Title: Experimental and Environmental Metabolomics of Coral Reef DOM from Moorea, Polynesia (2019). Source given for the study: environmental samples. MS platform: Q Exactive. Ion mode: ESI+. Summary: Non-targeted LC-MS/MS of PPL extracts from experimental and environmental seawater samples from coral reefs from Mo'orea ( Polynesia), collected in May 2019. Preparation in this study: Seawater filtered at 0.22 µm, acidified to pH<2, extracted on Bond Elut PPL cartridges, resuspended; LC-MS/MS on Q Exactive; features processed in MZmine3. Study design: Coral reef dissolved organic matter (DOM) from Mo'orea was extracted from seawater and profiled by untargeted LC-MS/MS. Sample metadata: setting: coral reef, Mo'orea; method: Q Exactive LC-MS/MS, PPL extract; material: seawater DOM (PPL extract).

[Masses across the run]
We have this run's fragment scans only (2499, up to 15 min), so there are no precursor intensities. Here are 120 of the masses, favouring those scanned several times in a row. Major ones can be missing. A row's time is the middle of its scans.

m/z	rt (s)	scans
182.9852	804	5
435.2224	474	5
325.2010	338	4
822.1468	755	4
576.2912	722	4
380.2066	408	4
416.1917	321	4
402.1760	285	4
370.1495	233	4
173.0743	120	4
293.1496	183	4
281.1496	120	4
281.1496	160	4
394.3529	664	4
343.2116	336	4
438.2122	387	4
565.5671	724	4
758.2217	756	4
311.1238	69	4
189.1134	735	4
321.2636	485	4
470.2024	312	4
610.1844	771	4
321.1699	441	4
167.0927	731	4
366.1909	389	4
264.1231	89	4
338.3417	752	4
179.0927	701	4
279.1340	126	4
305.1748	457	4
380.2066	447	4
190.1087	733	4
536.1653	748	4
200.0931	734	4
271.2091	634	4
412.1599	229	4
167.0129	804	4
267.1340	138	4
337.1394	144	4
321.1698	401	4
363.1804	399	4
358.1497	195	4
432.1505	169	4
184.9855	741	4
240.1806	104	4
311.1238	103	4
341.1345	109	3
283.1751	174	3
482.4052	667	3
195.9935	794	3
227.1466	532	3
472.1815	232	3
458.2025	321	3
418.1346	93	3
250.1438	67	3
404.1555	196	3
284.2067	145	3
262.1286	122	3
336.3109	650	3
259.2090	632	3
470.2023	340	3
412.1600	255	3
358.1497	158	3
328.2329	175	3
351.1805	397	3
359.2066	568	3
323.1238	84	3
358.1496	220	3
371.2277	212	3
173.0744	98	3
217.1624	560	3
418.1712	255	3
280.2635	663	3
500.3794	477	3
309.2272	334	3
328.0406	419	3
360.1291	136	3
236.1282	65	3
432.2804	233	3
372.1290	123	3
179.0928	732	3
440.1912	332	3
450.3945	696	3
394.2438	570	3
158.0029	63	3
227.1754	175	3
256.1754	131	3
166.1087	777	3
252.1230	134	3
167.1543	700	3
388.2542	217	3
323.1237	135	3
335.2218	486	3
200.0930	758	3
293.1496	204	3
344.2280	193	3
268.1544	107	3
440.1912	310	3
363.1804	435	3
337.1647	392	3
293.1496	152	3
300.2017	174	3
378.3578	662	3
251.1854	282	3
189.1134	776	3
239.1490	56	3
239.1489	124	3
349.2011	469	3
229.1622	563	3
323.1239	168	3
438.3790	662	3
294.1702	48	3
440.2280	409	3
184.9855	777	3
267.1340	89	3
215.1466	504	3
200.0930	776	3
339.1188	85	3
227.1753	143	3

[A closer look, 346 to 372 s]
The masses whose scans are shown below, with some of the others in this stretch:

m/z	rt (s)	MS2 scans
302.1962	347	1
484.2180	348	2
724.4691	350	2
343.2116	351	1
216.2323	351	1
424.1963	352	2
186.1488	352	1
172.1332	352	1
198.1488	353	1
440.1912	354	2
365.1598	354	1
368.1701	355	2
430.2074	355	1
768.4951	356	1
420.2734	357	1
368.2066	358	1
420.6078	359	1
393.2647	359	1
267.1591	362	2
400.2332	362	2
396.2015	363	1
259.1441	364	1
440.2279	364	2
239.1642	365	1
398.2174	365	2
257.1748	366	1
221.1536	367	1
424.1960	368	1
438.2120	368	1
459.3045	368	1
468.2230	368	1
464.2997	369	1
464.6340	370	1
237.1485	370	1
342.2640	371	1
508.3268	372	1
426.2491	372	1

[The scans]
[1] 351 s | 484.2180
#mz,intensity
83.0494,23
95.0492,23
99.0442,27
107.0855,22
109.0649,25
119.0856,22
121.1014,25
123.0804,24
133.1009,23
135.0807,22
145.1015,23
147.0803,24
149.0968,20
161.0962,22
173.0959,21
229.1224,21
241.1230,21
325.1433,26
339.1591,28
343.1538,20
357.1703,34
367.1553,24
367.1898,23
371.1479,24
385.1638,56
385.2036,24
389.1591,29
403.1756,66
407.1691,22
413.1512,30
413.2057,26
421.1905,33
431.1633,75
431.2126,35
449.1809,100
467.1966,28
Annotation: Assigned ions: 449.1809 C23H29O9+, 403.1756 C22H27O7+. Composition C23H34NO10+; not identified further. Confidence 0.95.

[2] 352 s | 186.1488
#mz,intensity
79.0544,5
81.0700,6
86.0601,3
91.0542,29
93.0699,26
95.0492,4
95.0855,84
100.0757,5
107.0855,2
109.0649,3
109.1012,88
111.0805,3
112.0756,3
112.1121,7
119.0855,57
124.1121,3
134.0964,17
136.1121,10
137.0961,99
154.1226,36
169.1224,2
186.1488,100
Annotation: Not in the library, but it fragments like gabapentin (NCC1(CC(=O)O)CCCCC1) offset by +14.0157 = +CH2. Formula C10H19NO2, [M+H]+. The link is tentative.

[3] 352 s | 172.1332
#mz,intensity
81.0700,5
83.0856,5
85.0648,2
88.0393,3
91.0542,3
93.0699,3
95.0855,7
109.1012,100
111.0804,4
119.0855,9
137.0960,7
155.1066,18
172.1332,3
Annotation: Fragment formulas: 155.1066 C9H15O2+, 137.0960 C9H13O+, 119.0855 C9H11+, 109.1012 C8H13+, 95.0855 C7H11+, 81.0700 C6H9+. Ion C9H18NO2+, likely [M+NH4]+ of C9H14O2; structure open. Confidence 0.83.

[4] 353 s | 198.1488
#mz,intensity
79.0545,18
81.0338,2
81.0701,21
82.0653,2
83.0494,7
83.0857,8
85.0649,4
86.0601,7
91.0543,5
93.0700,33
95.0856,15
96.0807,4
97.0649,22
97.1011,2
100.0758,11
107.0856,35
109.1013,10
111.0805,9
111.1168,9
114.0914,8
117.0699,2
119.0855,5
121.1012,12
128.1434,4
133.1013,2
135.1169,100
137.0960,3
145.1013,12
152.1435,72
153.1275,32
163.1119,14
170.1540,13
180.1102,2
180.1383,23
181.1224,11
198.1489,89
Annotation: Peaks explained: 152.1435 C10H18N+, 135.1169 C10H15+, 107.0856 C8H11+. Composition C11H20NO2+; not identified further. Confidence 1.00.

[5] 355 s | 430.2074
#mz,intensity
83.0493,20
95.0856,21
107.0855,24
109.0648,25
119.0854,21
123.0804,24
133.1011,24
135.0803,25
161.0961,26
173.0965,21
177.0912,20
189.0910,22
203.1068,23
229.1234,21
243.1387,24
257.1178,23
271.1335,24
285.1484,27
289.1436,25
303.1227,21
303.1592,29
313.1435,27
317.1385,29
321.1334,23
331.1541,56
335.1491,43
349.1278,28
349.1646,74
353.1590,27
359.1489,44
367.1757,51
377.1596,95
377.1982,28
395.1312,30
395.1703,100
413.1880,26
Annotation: Ion C20H32NO9+, likely [M+NH4]+ of C20H28O9; structure open. Confidence 0.97.

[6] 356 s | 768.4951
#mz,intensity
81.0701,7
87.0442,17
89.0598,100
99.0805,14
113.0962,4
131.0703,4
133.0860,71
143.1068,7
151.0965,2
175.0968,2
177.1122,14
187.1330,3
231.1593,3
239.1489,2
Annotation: Assigned product ions: 177.1122 C8H17O4+, 133.0860 C6H13O3+, 89.0598 C4H9O2+, 87.0442 C4H7O2+. Ion C34H74NO17+, likely [M+NH4]+ of C34H70O17; structure open. Confidence 0.92.
Structure candidates for C34H70O17 [M+NH4]+, most likely first: CCC(CO)(COCCOCCOCCOCCOCCOCCOCCO)COCCOCCOCCOCCOCCOCCOCCO (in silico) (7%); CCC(COCCOCCOCCOCCO)(COCCOCCOCCOCCOCCO)COCCOCCOCCOCCOCCO (in silico) (4%); something else (89%)

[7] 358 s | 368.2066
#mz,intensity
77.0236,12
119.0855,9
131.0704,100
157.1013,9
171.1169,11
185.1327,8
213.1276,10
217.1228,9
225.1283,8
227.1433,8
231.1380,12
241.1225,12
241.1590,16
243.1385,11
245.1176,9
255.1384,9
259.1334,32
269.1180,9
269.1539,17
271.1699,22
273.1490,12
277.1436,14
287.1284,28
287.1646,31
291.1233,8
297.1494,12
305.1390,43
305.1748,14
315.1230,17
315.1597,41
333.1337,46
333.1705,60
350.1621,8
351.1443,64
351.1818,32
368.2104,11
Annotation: Fragments: 333.1705 C19H25O5+, 131.0704 C6H11O3+. Ion C19H30NO6+, likely [M+NH4]+ of C19H26O6; structure open. Confidence 0.98.

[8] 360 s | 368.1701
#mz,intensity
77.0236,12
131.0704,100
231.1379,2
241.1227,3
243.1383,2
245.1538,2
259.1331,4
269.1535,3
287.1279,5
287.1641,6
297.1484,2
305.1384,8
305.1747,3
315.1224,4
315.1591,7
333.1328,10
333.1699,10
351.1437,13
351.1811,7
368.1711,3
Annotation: Fragment formulas: 351.1437 C18H23O7+, 333.1328 C18H21O6+, 131.0704 C6H11O3+, 77.0236 C2H5O3+. Composition C18H26NO7+; not identified further. Confidence 1.00.

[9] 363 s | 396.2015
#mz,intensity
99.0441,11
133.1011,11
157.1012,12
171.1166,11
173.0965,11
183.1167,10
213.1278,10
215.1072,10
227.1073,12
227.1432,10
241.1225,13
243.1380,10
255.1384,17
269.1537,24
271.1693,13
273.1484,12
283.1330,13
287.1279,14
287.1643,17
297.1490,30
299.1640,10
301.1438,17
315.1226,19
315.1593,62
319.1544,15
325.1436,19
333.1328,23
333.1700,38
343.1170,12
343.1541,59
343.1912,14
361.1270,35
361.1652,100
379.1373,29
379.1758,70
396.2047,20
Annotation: Ion C20H30NO7+, likely [M+NH4]+ of C20H26O7; structure open. Confidence 0.98.

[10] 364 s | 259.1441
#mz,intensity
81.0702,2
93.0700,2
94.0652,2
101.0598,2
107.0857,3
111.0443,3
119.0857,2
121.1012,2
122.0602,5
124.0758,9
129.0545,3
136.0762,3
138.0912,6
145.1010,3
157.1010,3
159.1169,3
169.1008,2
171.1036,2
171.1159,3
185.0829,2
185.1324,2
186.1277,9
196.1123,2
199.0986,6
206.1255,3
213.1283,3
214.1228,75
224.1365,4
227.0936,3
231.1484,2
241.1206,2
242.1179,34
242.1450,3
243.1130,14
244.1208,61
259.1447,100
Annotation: Ion C15H19N2O2+, likely [M+H]+ of C15H18N2O2; structure open. Confidence 0.90.

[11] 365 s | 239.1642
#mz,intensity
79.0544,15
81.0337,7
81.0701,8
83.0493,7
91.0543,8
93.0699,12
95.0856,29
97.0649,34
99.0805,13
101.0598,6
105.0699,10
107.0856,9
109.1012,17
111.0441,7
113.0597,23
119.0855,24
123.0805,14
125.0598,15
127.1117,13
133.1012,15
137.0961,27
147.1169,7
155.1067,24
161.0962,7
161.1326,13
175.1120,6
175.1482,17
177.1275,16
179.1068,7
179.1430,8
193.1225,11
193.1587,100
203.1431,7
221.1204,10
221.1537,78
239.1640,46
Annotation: Fragment formulas: 221.1537 C14H21O2+, 193.1587 C13H21O+, 97.0649 C6H9O+, 95.0856 C7H11+. Level 3: related to the [M+H-H2O]+ ion of 5-(6-Methyl-6-hydroxyheptyl)furan-2(5H)-one, CC(C)(O)CCCCCC1C=CC(=O)O1, with +C2H4O (+44.0262 Da). That gives C14H23O3+. The link is tentative.

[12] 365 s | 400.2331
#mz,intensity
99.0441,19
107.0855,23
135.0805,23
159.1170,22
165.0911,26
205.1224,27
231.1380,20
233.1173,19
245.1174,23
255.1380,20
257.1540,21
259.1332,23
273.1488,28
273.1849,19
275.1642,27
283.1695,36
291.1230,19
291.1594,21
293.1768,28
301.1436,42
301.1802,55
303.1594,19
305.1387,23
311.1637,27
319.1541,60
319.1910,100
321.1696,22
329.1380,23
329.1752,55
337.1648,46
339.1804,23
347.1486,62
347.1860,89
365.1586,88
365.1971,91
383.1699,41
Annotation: Ion C20H34NO7+, likely [M+NH4]+ of C20H30O7; structure open. Confidence 0.92.

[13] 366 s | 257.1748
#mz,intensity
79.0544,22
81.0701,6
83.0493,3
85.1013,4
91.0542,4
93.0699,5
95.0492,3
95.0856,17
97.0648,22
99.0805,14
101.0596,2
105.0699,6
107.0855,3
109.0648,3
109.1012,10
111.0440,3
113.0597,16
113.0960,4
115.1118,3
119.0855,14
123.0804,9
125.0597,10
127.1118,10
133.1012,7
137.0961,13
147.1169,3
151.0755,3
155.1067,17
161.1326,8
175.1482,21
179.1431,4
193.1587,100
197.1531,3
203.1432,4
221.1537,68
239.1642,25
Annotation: Peaks explained: 239.1642 C14H23O3+, 221.1537 C14H21O2+, 193.1587 C13H21O+, 79.0544 C6H7+. Composition C14H25O4+; not identified further. Confidence 1.00.

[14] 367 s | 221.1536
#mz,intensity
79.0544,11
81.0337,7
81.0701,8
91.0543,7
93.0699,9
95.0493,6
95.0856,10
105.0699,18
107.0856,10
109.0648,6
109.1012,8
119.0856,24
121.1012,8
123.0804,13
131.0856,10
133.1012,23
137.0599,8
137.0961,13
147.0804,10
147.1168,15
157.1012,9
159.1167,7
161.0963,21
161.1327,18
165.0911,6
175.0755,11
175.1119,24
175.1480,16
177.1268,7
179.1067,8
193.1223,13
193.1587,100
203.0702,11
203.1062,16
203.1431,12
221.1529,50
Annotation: Composition C14H21O2+; not identified further. May be an in-source fragment. Confidence 1.00.

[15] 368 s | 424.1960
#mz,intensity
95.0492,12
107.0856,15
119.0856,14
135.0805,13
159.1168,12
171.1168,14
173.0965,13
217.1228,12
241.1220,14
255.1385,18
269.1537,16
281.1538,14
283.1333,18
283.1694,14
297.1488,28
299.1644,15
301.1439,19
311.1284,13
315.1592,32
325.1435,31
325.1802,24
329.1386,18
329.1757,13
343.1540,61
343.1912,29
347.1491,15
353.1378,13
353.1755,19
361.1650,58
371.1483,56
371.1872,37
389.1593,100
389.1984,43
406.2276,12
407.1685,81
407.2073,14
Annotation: Ion C21H30NO8+, likely [M+NH4]+ of C21H26O8; structure open. Confidence 0.92.

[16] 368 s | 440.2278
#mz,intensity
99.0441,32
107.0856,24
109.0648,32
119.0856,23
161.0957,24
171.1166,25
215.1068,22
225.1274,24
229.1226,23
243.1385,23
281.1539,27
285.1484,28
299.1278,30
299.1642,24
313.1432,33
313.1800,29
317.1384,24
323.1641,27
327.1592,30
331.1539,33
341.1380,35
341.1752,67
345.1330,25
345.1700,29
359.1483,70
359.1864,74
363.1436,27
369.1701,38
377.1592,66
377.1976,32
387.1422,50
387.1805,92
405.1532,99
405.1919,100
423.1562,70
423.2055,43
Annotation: Ion C22H34NO8+, likely [M+NH4]+ of C22H30O8; structure open. Confidence 0.92.

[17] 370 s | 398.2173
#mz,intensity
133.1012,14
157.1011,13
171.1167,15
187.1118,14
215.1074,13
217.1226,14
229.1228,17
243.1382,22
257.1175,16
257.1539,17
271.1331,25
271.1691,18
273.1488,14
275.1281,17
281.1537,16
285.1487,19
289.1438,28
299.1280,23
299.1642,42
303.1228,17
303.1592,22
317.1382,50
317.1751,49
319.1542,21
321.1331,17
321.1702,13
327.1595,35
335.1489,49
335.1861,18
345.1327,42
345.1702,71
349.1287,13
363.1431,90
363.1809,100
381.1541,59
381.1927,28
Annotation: Assigned product ions: 363.1809 C20H27O6+, 345.1702 C20H25O5+, 335.1489 C18H23O6+, 317.1751 C19H25O4+, 317.1382 C18H21O5+, 299.1642 C19H23O3+. Ion C20H32NO7+, likely [M+NH4]+ of C20H28O7; structure open. Confidence 0.98.

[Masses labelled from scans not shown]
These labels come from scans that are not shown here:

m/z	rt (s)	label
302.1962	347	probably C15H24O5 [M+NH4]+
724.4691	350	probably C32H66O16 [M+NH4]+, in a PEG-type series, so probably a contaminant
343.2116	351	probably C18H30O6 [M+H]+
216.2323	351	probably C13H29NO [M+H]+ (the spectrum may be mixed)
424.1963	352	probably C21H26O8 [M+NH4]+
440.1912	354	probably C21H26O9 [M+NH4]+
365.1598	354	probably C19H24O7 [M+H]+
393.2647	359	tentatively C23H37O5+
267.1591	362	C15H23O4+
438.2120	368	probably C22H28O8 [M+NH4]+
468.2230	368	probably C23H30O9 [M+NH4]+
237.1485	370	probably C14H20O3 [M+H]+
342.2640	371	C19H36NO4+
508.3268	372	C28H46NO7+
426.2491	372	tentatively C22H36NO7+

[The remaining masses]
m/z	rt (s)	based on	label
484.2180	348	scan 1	C23H34NO10+
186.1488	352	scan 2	probably C10H19NO2 [M+H]+
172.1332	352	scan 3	probably C9H14O2 [M+NH4]+
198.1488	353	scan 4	C11H20NO2+
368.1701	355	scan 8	C18H26NO7+
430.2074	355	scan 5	probably C20H28O9 [M+NH4]+
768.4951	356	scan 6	probably C34H70O17 [M+NH4]+, in a PEG-type series, so probably a contaminant
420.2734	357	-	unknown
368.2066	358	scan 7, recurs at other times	probably C19H26O6 [M+NH4]+ (perhaps background, or a peak's tail)
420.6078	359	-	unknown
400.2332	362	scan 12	probably C20H30O7 [M+NH4]+
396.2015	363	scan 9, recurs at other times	probably C20H26O7 [M+NH4]+ (perhaps background, or a peak's tail)
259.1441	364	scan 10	probably C15H18N2O2 [M+H]+
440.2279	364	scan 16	probably C22H30O8 [M+NH4]+
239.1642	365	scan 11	C14H23O3+
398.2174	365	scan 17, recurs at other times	probably C20H28O7 [M+NH4]+ (perhaps background, or a peak's tail)
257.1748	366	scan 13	C14H25O4+
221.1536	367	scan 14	C14H21O2+
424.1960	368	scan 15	probably C21H26O8 [M+NH4]+
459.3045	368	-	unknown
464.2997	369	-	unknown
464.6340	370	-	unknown